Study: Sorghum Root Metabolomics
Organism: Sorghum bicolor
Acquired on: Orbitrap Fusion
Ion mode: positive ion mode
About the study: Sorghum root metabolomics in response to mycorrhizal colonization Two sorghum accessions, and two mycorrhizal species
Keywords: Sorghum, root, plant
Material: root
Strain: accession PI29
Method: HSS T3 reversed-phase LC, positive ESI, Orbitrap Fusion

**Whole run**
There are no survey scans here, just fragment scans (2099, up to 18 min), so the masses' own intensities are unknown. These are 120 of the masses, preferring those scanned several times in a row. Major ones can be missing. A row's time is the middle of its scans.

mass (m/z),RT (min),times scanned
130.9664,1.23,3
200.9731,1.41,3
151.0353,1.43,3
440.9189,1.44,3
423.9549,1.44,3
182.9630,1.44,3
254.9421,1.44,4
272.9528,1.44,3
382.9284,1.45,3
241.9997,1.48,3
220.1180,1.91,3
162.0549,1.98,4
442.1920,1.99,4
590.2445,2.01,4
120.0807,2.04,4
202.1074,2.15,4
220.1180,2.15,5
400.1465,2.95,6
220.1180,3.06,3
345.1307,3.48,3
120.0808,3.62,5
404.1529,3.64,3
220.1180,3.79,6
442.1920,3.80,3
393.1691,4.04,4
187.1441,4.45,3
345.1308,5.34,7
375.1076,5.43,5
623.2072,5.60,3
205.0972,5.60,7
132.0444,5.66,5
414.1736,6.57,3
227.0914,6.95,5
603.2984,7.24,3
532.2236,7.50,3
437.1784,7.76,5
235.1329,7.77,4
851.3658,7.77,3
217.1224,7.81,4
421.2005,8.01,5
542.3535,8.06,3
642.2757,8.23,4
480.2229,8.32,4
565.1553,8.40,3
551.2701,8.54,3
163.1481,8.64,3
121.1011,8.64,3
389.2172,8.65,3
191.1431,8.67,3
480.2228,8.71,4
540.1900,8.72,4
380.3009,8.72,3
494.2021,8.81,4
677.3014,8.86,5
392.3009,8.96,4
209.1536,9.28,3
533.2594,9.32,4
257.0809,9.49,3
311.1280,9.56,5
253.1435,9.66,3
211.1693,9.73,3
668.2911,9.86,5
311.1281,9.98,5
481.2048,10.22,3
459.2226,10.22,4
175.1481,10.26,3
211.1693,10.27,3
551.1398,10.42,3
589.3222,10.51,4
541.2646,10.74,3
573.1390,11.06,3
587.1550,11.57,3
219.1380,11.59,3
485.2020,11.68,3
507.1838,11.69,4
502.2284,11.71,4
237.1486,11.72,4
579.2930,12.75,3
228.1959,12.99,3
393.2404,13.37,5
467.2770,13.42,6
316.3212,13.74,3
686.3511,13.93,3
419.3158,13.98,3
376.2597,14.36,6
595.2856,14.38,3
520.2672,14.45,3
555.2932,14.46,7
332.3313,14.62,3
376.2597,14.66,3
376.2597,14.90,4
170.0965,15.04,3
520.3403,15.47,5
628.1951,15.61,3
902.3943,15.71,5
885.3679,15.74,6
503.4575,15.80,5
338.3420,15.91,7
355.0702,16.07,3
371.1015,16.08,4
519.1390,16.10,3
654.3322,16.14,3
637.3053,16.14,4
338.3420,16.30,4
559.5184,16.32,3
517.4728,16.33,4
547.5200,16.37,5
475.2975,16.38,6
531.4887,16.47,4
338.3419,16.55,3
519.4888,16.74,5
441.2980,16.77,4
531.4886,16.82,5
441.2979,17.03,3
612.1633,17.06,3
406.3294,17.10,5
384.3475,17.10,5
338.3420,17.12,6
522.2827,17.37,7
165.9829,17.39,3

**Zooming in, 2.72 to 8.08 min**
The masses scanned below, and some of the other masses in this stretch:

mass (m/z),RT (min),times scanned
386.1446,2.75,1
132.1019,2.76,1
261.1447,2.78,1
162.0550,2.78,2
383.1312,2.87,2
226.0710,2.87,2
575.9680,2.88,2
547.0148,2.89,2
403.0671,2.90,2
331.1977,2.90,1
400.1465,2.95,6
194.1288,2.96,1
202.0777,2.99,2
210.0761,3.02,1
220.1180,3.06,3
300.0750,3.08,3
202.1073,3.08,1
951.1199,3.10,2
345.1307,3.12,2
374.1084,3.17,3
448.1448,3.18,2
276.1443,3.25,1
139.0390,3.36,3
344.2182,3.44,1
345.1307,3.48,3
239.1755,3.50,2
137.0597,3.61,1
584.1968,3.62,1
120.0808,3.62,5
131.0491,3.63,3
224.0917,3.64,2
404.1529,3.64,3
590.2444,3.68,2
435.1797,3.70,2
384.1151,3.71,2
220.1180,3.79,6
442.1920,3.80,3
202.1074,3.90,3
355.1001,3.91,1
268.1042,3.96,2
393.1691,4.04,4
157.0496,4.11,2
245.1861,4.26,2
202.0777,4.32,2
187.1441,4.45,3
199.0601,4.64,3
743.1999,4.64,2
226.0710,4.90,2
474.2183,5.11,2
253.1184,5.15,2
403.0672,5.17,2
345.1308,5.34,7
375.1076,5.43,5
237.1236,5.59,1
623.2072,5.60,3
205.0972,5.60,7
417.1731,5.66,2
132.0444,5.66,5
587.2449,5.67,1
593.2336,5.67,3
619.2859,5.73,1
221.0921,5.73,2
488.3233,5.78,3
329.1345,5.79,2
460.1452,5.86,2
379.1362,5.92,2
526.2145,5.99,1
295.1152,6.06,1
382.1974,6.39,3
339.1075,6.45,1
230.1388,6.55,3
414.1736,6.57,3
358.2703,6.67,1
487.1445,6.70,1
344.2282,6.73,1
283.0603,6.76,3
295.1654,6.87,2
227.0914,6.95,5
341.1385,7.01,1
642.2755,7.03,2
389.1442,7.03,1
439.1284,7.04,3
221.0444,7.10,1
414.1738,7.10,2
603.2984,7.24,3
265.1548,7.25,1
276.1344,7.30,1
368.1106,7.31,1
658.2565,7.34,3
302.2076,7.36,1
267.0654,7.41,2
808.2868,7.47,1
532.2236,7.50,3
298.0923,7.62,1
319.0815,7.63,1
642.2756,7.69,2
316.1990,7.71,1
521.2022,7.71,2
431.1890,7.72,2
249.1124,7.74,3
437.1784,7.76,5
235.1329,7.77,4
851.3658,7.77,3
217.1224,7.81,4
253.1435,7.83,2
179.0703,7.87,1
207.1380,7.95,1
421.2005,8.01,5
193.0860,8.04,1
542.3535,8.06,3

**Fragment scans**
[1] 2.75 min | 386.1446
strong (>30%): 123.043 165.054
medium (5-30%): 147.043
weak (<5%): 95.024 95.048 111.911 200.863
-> Ion formula C17H24NO9+; adduct and structure open. (p = 0.99).
Peak assignments: 165.054: C9H9O3+; 147.043: C9H7O2+; 123.043: C7H7O2+; 95.048: C6H7O+

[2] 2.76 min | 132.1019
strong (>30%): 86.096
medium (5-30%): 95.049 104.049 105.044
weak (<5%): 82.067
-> Likely formula C6H13NO2 ([M+H]+, ion C6H14NO2+). (p = 0.98). Class: Carboxylic acids and derivatives.
Chance of each structure for C6H13NO2 [M+H]+: Isoleucine, CCC(C)C(N)C(=O)O (0.24); Leucine, CC(C)CC(N)C(=O)O (0.03); other (0.73)
Peak assignments: 86.096: C5H12N+

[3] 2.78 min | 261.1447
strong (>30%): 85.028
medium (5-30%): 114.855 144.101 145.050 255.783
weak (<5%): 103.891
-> Ion formula C11H21N2O5+; adduct and structure open. (p = 0.93).
Peak assignments: 145.050: C6H9O4+; 144.101: C7H14NO2+; 85.028: C4H5O2+

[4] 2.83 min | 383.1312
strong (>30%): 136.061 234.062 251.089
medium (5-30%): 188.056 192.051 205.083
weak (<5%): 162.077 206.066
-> Likely formula C14H18N6O7 ([M+H]+, ion C14H19N6O7+). (p = 0.99). Class: Purine nucleosides.
Chance of each structure for C14H18N6O7 [M+H]+: NC(=O)CC(Nc1ncnc2c1ncn2C1OC(CO)C(O)C1O)C(=O)O (in silico) (0.20); NC(CC(=O)O)C(=O)Nc1ncnc2c1ncn2C1OC(CO)C(O)C1O (0.05); other (0.75)
Peak assignments: 251.089: C9H11N6O3+; 234.062: C9H8N5O3+; 205.083: C8H9N6O+; 192.051: C7H6N5O2+; 188.056: C8H6N5O+; 136.061: C5H6N5+

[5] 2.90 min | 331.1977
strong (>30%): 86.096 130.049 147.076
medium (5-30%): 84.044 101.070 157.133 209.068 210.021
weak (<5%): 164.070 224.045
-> Likely formula C14H26N4O5 ([M+H]+, ion C14H27N4O5+). (p = 0.96). Class: Polypeptides.
Chance of each structure for C14H26N4O5 [M+H]+: Ala-Leu-Gln, CC(C)CC(NC(=O)C(C)N)C(=O)NC(CCC(N)=O)C(=O)O (0.25); Ala-Ile-Gln, CCC(C)C(NC(=O)C(C)N)C(=O)NC(CCC(N)=O)C(=O)O (0.11); other (0.64)
Peak assignments: 157.133: C8H17N2O+; 147.076: C5H11N2O3+; 130.049: C5H8NO3+; 101.070: C4H9N2O+; 86.096: C5H12N+; 84.044: C4H6NO+

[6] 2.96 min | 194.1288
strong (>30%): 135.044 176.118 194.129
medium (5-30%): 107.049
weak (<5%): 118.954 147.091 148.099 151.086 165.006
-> Ion formula C10H16N3O+; adduct and structure open. (p = 0.98).
Peak assignments: 194.129: C10H16N3O+ (precursor); 176.118: C10H14N3+; 151.086: C8H11N2O+; 107.049: C7H7O+

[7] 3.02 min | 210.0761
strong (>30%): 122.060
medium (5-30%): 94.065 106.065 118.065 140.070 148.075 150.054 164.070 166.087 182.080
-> Likely formula C10H11NO4 ([M+H]+, ion C10H12NO4+). (p = 0.95).
Peak assignments: 182.080: C9H12NO3+; 166.087: C9H12NO2+; 164.070: C9H10NO2+; 150.054: C8H8NO2+; 148.075: C9H10NO+; 140.070: C7H10NO2+; 122.060: C7H8NO+; 118.065: C8H8N+; 106.065: C7H8N+; 94.065: C6H8N+

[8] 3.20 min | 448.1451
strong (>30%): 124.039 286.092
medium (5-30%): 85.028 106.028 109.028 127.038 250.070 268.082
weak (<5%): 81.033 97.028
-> Likely formula C18H25NO12 ([M+H]+, ion C18H26NO12+). (p = 0.98).
Chance of each structure for C18H25NO12 [M+H]+: O=C(OCC1OC(OC2(CO)OC(CO)C(O)C2O)C(O)C(O)C1O)c1cccnc1 (in silico) (0.16); O=C(OCC1OC(OC2OC(CO)C(O)C(O)C2O)C(O)C(O)C1O)c1cccnc1 (in silico) (0.05); other (0.79)
Peak assignments: 286.092: C12H16NO7+; 268.082: C12H14NO6+; 250.070: C12H12NO5+; 127.038: C6H7O3+; 124.039: C6H6NO2+; 109.028: C6H5O2+; 106.028: C6H4NO+; 97.028: C5H5O2+; 85.028: C4H5O2+; 81.033: C5H5O+

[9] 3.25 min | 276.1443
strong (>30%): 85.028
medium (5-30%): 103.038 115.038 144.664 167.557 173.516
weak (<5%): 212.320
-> Ion formula C12H22NO6+; adduct and structure open. (p = 1.00).
Peak assignments: 115.038: C5H7O3+; 103.038: C4H7O3+; 85.028: C4H5O2+

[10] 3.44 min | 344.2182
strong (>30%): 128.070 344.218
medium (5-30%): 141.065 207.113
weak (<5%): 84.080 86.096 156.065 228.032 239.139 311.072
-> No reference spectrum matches. Ranked ion formulas (unconfirmed): C16H30N3O5+ 0.46. Low-mass fragments fit 141.065 C6H9N2O2+, 128.070 C6H10NO2+.

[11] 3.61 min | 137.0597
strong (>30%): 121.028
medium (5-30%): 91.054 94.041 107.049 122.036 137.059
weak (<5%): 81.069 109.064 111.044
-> Likely formula C8H8O2 ([M+H]+, ion C8H9O2+). (p = 1.00).
Chance of each structure for C8H8O2 [M+H]+: 4-Hydroxyphenylacetaldehyde, O=CCc1ccc(O)cc1 (0.14); 2'-Hydroxyacetophenone, CC(=O)c1ccccc1O (0.03); 2-Methoxybenzaldehyde, COc1ccccc1C=O (0.03); other (0.80)
Peak assignments: 137.059: C8H9O2+ (precursor); 122.036: C7H6O2+•; 121.028: C7H5O2+; 109.064: C7H9O+; 107.049: C7H7O+; 94.041: C6H6O+•; 91.054: C7H7+; 81.069: C6H9+

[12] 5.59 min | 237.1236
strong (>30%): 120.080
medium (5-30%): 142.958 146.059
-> Likely formula C12H16N2O3 ([M+H]+, ion C12H17N2O3+). (p = 0.89).
Peak assignments: 146.059: C9H8NO+; 120.080: C8H10N+

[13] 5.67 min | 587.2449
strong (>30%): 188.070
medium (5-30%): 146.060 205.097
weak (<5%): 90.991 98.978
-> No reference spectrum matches. Ranked ion formulas (unconfirmed): C26H39N2O13+ 0.22.

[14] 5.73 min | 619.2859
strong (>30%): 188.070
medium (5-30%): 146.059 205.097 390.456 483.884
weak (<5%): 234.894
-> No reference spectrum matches. Ranked ion formulas (unconfirmed): C31H43N2O11+ 0.13. Low-mass fragments fit 146.059 C9H8NO+.

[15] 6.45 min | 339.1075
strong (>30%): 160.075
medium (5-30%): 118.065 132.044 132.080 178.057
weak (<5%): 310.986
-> Ion formula C16H19O8+; adduct and structure open. This scan alone may not settle the call. Some main peaks are unassigned, so the spectrum may be mixed.

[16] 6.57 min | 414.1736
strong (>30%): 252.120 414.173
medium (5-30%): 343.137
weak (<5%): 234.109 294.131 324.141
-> Likely formula C17H29NO9 ([M+Na]+, ion C17H29NNaO9+). (p = 0.79).
Peak assignments: 414.173: C17H29NNaO9+ (precursor); 343.137: C16H23O8+; 324.141: C14H23NNaO6+; 294.131: C13H21NNaO5+; 252.120: C11H19NNaO4+; 234.109: C11H17NNaO3+

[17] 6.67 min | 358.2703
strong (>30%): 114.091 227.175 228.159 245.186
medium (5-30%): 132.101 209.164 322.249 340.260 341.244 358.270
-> [M+H]+ of C18H35N3O4, probably 6-[6-(6-aminohexanoylamino)hexanoylamino]hexanoic acid, NCCCCCC(=O)NCCCCCC(=O)NCCCCCC(=O)O. (p = 0.71).
Chance of each structure for C18H35N3O4 [M+H]+: 6-[6-(6-aminohexanoylamino)hexanoylamino]hexanoic acid, NCCCCCC(=O)NCCCCCC(=O)NCCCCCC(=O)O (0.71); other (0.29)
Peak assignments: 358.270: C18H36N3O4+ (precursor); 245.186: C12H25N2O3+ (*NCCCCCC(=O)NCCCCCC(=O)O); 228.159: C12H22NO3+ (*CCCCCC(=O)NCCCCCC(=O)O); 227.175: C12H23N2O2+ (*C(=O)CCCCCNC(=O)CCCCCN); 209.164: C12H21N2O+; 132.101: C6H14NO2+ (*NCCCCCC(=O)O); 114.091: C6H12NO+ (*C(=O)CCCCCN)

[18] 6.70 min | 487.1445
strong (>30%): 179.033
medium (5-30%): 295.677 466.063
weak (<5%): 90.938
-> Ion formula probably C21H27O13+. (p = 0.61).
Chance of each structure for C21H26O13 [M+H]+: 5,7-dihydroxychromone-7-O-rutinoside, CC1OC(OCC2OC(Oc3cc(O)c4c(=O)ccoc4c3)C(O)C(O)C2O)C(O)C(O)C1O (0.26); other (0.74)
Peak assignments: 179.033: C9H7O4+

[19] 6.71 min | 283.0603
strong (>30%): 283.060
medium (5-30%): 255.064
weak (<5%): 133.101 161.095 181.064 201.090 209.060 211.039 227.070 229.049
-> Ion formula probably C16H11O5+. (p = 0.82).
Peak assignments: 283.060: C16H11O5+ (precursor); 255.064: C15H11O4+; 229.049: C13H9O4+; 227.070: C14H11O3+; 211.039: C13H7O3+; 181.064: C13H9O+

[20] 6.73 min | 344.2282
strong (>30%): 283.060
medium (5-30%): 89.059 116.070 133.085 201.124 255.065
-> Ion formula C14H34NO8+; adduct and structure open. Some main peaks are unassigned, so the spectrum may be mixed.

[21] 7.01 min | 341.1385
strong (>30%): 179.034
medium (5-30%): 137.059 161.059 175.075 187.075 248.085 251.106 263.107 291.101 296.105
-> Likely formula C20H20O5 ([M+H]+, ion C20H21O5+). (p = 0.73).
Peak assignments: 291.101: C19H15O3+; 251.106: C17H15O2+; 187.075: C12H11O2+; 179.034: C9H7O4+; 175.075: C11H11O2+; 161.059: C10H9O2+; 137.059: C8H9O2+

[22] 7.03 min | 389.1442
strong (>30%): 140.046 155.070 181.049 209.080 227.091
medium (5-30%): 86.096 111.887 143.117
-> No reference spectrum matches. Formula: undetermined. Precursor loses C6H10O5 to 227.091, C6H12O6 to 209.080. Low-mass fragments fit 155.070 C8H11O3+, 143.117 C7H15N2O+, 86.096 C5H12N+.

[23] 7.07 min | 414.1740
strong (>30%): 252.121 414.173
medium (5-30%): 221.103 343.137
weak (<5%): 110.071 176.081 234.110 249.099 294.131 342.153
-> Likely formula C17H29NO9 ([M+Na]+, ion C17H29NNaO9+). (p = 0.78).
Peak assignments: 414.173: C17H29NNaO9+ (precursor); 343.137: C16H23O8+; 342.153: C16H24NO7+; 294.131: C13H21NNaO5+; 252.121: C11H19NNaO4+; 221.103: C12H15NO3+•

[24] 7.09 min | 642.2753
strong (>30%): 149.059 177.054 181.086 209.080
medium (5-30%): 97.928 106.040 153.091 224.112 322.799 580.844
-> Likely formula C30H40O14 ([M+NH4]+, ion C30H44NO14+). (p = 0.89).
Peak assignments: 224.112: C8H18NO6+; 209.080: C11H13O4+; 181.086: C10H13O3+; 177.054: C10H9O3+; 153.091: C9H13O2+; 149.059: C9H9O2+

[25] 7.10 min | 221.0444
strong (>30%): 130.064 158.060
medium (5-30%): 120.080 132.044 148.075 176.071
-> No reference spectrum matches. Formula: undetermined.

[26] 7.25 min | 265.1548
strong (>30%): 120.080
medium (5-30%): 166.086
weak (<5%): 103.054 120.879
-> Likely formula C14H20N2O3 ([M+H]+, ion C14H21N2O3+). (p = 0.90). Class: Carboxylic acids and derivatives.
Chance of each structure for C14H20N2O3 [M+H]+: Phenylalanylvaline, CC(C)C(NC(=O)C(N)Cc1ccccc1)C(=O)O (0.06); Valylphenylalanine, CC(C)C(N)C(=O)NC(Cc1ccccc1)C(=O)O (0.04); other (0.90)
Peak assignments: 166.086: C9H12NO2+; 120.080: C8H10N+; 103.054: C8H7+

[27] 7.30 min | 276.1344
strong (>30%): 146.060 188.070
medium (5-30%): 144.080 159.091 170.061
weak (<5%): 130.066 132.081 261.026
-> [M+H]+ of C14H17N3O3; probably Alanyl-tryptophan, CC(N)C(=O)NC(Cc1c[nH]c2ccccc12)C(=O)O or a near isomer. (p = 0.71). Class: Carboxylic acids and derivatives.
Peak assignments: 188.070: C11H10NO2+; 159.091: C10H11N2+; 146.060: C9H8NO+; 144.080: C10H10N+; 132.081: C9H10N+

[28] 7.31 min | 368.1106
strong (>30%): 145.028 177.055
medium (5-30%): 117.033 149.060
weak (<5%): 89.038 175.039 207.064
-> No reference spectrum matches. Ranked ion formulas (unconfirmed): C18H19NNaO6+ 0.50; C13H23NO9P+ 0.22; C15H23KNO7+ 0.12. Top candidate: [M+Na]+ of C18H19NO6. If C18H19NNaO6+: assigned ions: 177.055 C10H9O3+, 149.060 C9H9O2+, 145.028 C9H5O2+, 117.033 C8H5O+.

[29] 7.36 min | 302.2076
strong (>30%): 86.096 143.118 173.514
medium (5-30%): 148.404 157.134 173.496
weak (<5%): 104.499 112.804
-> Likely formula C14H27N3O4 ([M+H]+, ion C14H28N3O4+). (p = 0.84).
Chance of each structure for C14H27N3O4 [M+H]+: Gly-Ile-Ile, CCC(C)C(NC(=O)C(NC(=O)CN)C(C)CC)C(=O)O (0.28); Gly-Ile-Leu, CCC(C)C(NC(=O)CN)C(=O)NC(CC(C)C)C(=O)O (0.10); Gly-Leu-Ile, CCC(C)C(NC(=O)C(CC(C)C)NC(=O)CN)C(=O)O (0.09); CC(C)CC(N)C(=O)NCC(=O)NC(CC(C)C)C(=O)O (0.07); Gly-Leu-Leu, CC(C)CC(NC(=O)C(CC(C)C)NC(=O)CN)C(=O)O (0.04); other (0.42)
Peak assignments: 157.134: C8H17N2O+; 143.118: C7H15N2O+; 86.096: C5H12N+

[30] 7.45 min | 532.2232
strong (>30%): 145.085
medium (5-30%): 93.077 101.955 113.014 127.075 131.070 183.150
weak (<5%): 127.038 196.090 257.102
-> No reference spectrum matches. Formula: undetermined. Low-mass fragments fit 145.085 C7H13O3+, 131.070 C6H11O3+, 127.075 C7H11O2+.

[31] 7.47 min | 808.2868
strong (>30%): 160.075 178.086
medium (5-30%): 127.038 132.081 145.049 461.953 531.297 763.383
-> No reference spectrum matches. Formula: undetermined. Low-mass fragments fit 145.049 C6H9O4+, 127.038 C6H7O3+.

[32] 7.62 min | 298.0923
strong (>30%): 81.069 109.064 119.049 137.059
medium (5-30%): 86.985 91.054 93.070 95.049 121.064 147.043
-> Ion formula C13H16NO7+; adduct and structure open. (p = 0.99). Class: Carboxylic acids and derivatives.
Peak assignments: 147.043: C9H7O2+; 137.059: C8H9O2+; 121.064: C8H9O+; 119.049: C8H7O+; 109.064: C7H9O+; 95.049: C6H7O+; 93.070: C7H9+; 91.054: C7H7+; 81.069: C6H9+

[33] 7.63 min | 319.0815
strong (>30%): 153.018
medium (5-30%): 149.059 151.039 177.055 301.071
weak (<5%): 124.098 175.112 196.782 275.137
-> Likely formula C16H14O7 ([M+H]+, ion C16H15O7+). (p = 0.97).
Peak assignments: 153.018: C7H5O4+; 151.039: C8H7O3+; 149.059: C9H9O2+

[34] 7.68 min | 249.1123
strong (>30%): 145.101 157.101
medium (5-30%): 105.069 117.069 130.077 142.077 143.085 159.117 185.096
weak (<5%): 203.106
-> Likely formula C14H16O4 ([M+H]+, ion C14H17O4+). (p = 0.72).
Peak assignments: 203.106: C13H15O2+; 185.096: C13H13O+; 159.117: C12H15+; 157.101: C12H13+; 145.101: C11H13+; 143.085: C11H11+; 142.077: C11H10+•; 130.077: C10H10+•; 117.069: C9H9+; 105.069: C8H9+

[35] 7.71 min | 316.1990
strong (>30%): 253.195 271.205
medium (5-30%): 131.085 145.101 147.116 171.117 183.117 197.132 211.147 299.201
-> Ion formula probably C20H27O3+. The selected precursor is its M+1 isotope peak. (p = 0.65)

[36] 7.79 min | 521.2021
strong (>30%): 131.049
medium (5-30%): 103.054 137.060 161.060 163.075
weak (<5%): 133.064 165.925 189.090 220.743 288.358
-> Ion formula C26H33O11+; adduct and structure open. (p = 1.00).
Peak assignments: 189.090: C12H13O2+; 163.075: C10H11O2+; 161.060: C10H9O2+; 137.060: C8H9O2+; 131.049: C9H7O+; 103.054: C8H7+

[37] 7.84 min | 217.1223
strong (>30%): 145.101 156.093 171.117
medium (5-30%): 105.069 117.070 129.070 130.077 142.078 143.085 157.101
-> Ion formula C14H17O2+; adduct and structure open. (p = 1.00).
Peak assignments: 171.117: C13H15+; 157.101: C12H13+; 156.093: C12H12+•; 145.101: C11H13+; 143.085: C11H11+; 142.078: C11H10+•; 130.077: C10H10+•; 129.070: C10H9+; 117.070: C9H9+; 105.069: C8H9+

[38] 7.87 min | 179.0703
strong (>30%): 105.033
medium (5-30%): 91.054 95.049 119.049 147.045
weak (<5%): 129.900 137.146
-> Ion formula C10H11O3+; adduct and structure open. (p = 1.00).
Peak assignments: 119.049: C8H7O+; 105.033: C7H5O+; 95.049: C6H7O+; 91.054: C7H7+

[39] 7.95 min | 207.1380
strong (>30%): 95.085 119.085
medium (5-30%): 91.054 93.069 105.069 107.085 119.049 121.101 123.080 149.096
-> Ion formula C13H19O2+; adduct and structure open. (p = 1.00).
Chance of each structure for C13H18O2 [M+H]+: 4-Oxo-b-ionone, CC(=O)C=CC1=C(C)C(=O)CCC1(C)C (0.08); 3,5,5-trimethyl-4-[(E)-3-oxobut-1-enyl]cyclohex-2-en-1-one, CC(=O)C=CC1C(C)=CC(=O)CC1(C)C (0.05); other (0.87)
Peak assignments: 149.096: C10H13O+; 123.080: C8H11O+; 121.101: C9H13+; 119.085: C9H11+; 119.049: C8H7O+; 107.085: C8H11+; 105.069: C8H9+; 95.085: C7H11+; 93.069: C7H9+; 91.054: C7H7+

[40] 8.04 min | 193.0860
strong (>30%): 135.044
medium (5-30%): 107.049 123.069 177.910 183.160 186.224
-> Ion formula C11H13O3+; adduct and structure open. (p = 1.00).
Chance of each structure for C11H12O3 [M+H]+: Piperonyl acetone, CC(=O)CCc1ccc2c(c1)OCO2 (0.37); Helional, CC(C=O)Cc1ccc2c(c1)OCO2 (0.04); other (0.59)
Peak assignments: 135.044: C8H7O2+; 107.049: C7H7O+

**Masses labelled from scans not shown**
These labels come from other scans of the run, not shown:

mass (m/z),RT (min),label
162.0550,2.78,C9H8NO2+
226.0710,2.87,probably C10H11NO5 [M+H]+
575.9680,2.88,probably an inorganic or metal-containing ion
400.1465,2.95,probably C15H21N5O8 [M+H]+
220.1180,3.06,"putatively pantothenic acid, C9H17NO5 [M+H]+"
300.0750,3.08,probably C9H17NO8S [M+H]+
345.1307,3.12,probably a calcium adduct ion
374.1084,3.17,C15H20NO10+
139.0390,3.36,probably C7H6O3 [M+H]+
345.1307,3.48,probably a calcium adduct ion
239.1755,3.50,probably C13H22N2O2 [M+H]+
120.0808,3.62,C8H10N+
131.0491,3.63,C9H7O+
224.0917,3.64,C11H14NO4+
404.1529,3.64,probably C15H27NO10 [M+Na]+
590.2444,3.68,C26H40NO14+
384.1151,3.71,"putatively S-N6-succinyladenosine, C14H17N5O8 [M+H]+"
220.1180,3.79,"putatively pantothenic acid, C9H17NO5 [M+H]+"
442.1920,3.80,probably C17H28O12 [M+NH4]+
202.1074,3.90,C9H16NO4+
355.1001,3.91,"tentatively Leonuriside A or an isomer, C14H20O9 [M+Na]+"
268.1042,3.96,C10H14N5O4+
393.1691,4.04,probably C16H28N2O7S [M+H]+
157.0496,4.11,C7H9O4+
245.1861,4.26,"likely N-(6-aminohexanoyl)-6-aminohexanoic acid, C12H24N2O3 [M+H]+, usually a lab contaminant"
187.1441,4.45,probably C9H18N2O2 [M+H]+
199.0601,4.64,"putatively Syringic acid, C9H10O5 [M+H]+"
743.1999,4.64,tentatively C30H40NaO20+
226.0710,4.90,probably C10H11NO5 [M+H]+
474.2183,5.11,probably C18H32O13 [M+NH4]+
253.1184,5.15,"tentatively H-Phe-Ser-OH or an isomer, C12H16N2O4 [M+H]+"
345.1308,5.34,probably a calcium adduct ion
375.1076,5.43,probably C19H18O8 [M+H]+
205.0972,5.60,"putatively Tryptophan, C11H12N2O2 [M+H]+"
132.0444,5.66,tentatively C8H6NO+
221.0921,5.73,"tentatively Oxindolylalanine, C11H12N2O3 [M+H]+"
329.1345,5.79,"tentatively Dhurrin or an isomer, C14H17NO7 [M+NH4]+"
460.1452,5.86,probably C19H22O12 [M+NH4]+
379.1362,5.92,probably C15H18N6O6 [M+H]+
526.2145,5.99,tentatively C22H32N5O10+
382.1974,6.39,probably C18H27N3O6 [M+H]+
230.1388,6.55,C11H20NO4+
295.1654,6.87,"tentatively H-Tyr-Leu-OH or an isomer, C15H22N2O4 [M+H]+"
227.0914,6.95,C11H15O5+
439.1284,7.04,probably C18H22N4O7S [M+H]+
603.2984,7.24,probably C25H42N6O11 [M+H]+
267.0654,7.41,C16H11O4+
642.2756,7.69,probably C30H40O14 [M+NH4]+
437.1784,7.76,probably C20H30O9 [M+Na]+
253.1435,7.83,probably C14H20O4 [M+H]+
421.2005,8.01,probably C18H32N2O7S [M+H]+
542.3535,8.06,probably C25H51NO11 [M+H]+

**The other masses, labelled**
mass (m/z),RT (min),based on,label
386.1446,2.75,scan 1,C17H24NO9+
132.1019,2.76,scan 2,probably C6H13NO2 [M+H]+
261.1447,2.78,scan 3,C11H21N2O5+
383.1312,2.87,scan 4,probably C14H18N6O7 [M+H]+
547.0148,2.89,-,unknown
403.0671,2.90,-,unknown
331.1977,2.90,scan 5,probably C14H26N4O5 [M+H]+
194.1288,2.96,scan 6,C10H16N3O+
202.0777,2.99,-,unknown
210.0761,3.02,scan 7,probably C10H11NO4 [M+H]+
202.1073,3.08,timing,probably [M+H-H2O]+ of the molecule that gives 220.1180 (putatively pantothenic acid)
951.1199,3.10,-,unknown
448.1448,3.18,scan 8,probably C18H25NO12 [M+H]+
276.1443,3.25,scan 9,C12H22NO6+
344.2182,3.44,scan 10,unknown
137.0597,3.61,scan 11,probably C8H8O2 [M+H]+
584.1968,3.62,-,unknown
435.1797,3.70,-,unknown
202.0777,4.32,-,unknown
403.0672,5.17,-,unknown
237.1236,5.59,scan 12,probably C12H16N2O3 [M+H]+
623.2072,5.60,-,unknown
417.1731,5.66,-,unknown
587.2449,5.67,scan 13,unknown
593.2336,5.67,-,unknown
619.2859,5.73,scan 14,unknown
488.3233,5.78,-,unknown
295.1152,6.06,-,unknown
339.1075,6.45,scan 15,probably C16H19O8+ (the spectrum may be mixed)
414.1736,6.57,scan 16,probably C17H29NO9 [M+Na]+
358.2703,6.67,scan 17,"likely 6-[6-(6-aminohexanoylamino)hexanoylamino]hexanoic acid, C18H35N3O4 [M+H]+, usually a lab contaminant"
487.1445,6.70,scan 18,tentatively C21H27O13+
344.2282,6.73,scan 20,probably C14H34NO8+ (the spectrum may be mixed)
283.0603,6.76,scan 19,tentatively C16H11O5+
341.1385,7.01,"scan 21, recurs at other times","probably C20H20O5 [M+H]+ (perhaps background, or a peak's tail)"
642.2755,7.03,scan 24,probably C30H40O14 [M+NH4]+
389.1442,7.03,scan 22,unknown
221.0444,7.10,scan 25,unknown
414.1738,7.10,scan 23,probably C17H29NO9 [M+Na]+
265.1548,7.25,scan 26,probably C14H20N2O3 [M+H]+
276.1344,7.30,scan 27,"likely Alanyl-tryptophan or an isomer, C14H17N3O3 [M+H]+"
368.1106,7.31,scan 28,unknown
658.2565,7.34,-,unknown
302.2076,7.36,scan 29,probably C14H27N3O4 [M+H]+
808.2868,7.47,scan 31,unknown
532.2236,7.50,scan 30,unknown
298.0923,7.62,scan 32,C13H16NO7+
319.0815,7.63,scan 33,probably C16H14O7 [M+H]+
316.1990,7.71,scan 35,perhaps an isotope peak of C20H27O3+
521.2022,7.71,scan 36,C26H33O11+
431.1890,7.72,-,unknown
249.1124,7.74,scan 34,probably C14H16O4 [M+H]+
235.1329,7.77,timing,probably [M+H-H2O]+ of the molecule that gives 253.1435 (C14H20O4)
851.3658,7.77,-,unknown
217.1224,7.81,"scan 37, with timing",probably [M+H-2H2O]+ of the molecule that gives 253.1435 (C14H20O4)
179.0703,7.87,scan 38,C10H11O3+
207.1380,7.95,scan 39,C13H19O2+
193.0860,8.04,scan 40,C11H13O3+

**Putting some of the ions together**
- At 3.06 min, 2 masses probably come from one molecule, putatively pantothenic acid (C9H17NO5): 220.1180 [M+H]+ and 202.1073 [M+H-H2O]+.
- At 7.83 min, 3 masses probably come from one molecule, C14H20O4: 253.1435 [M+H]+, 235.1329 [M+H-H2O]+ and 217.1224 [M+H-2H2O]+.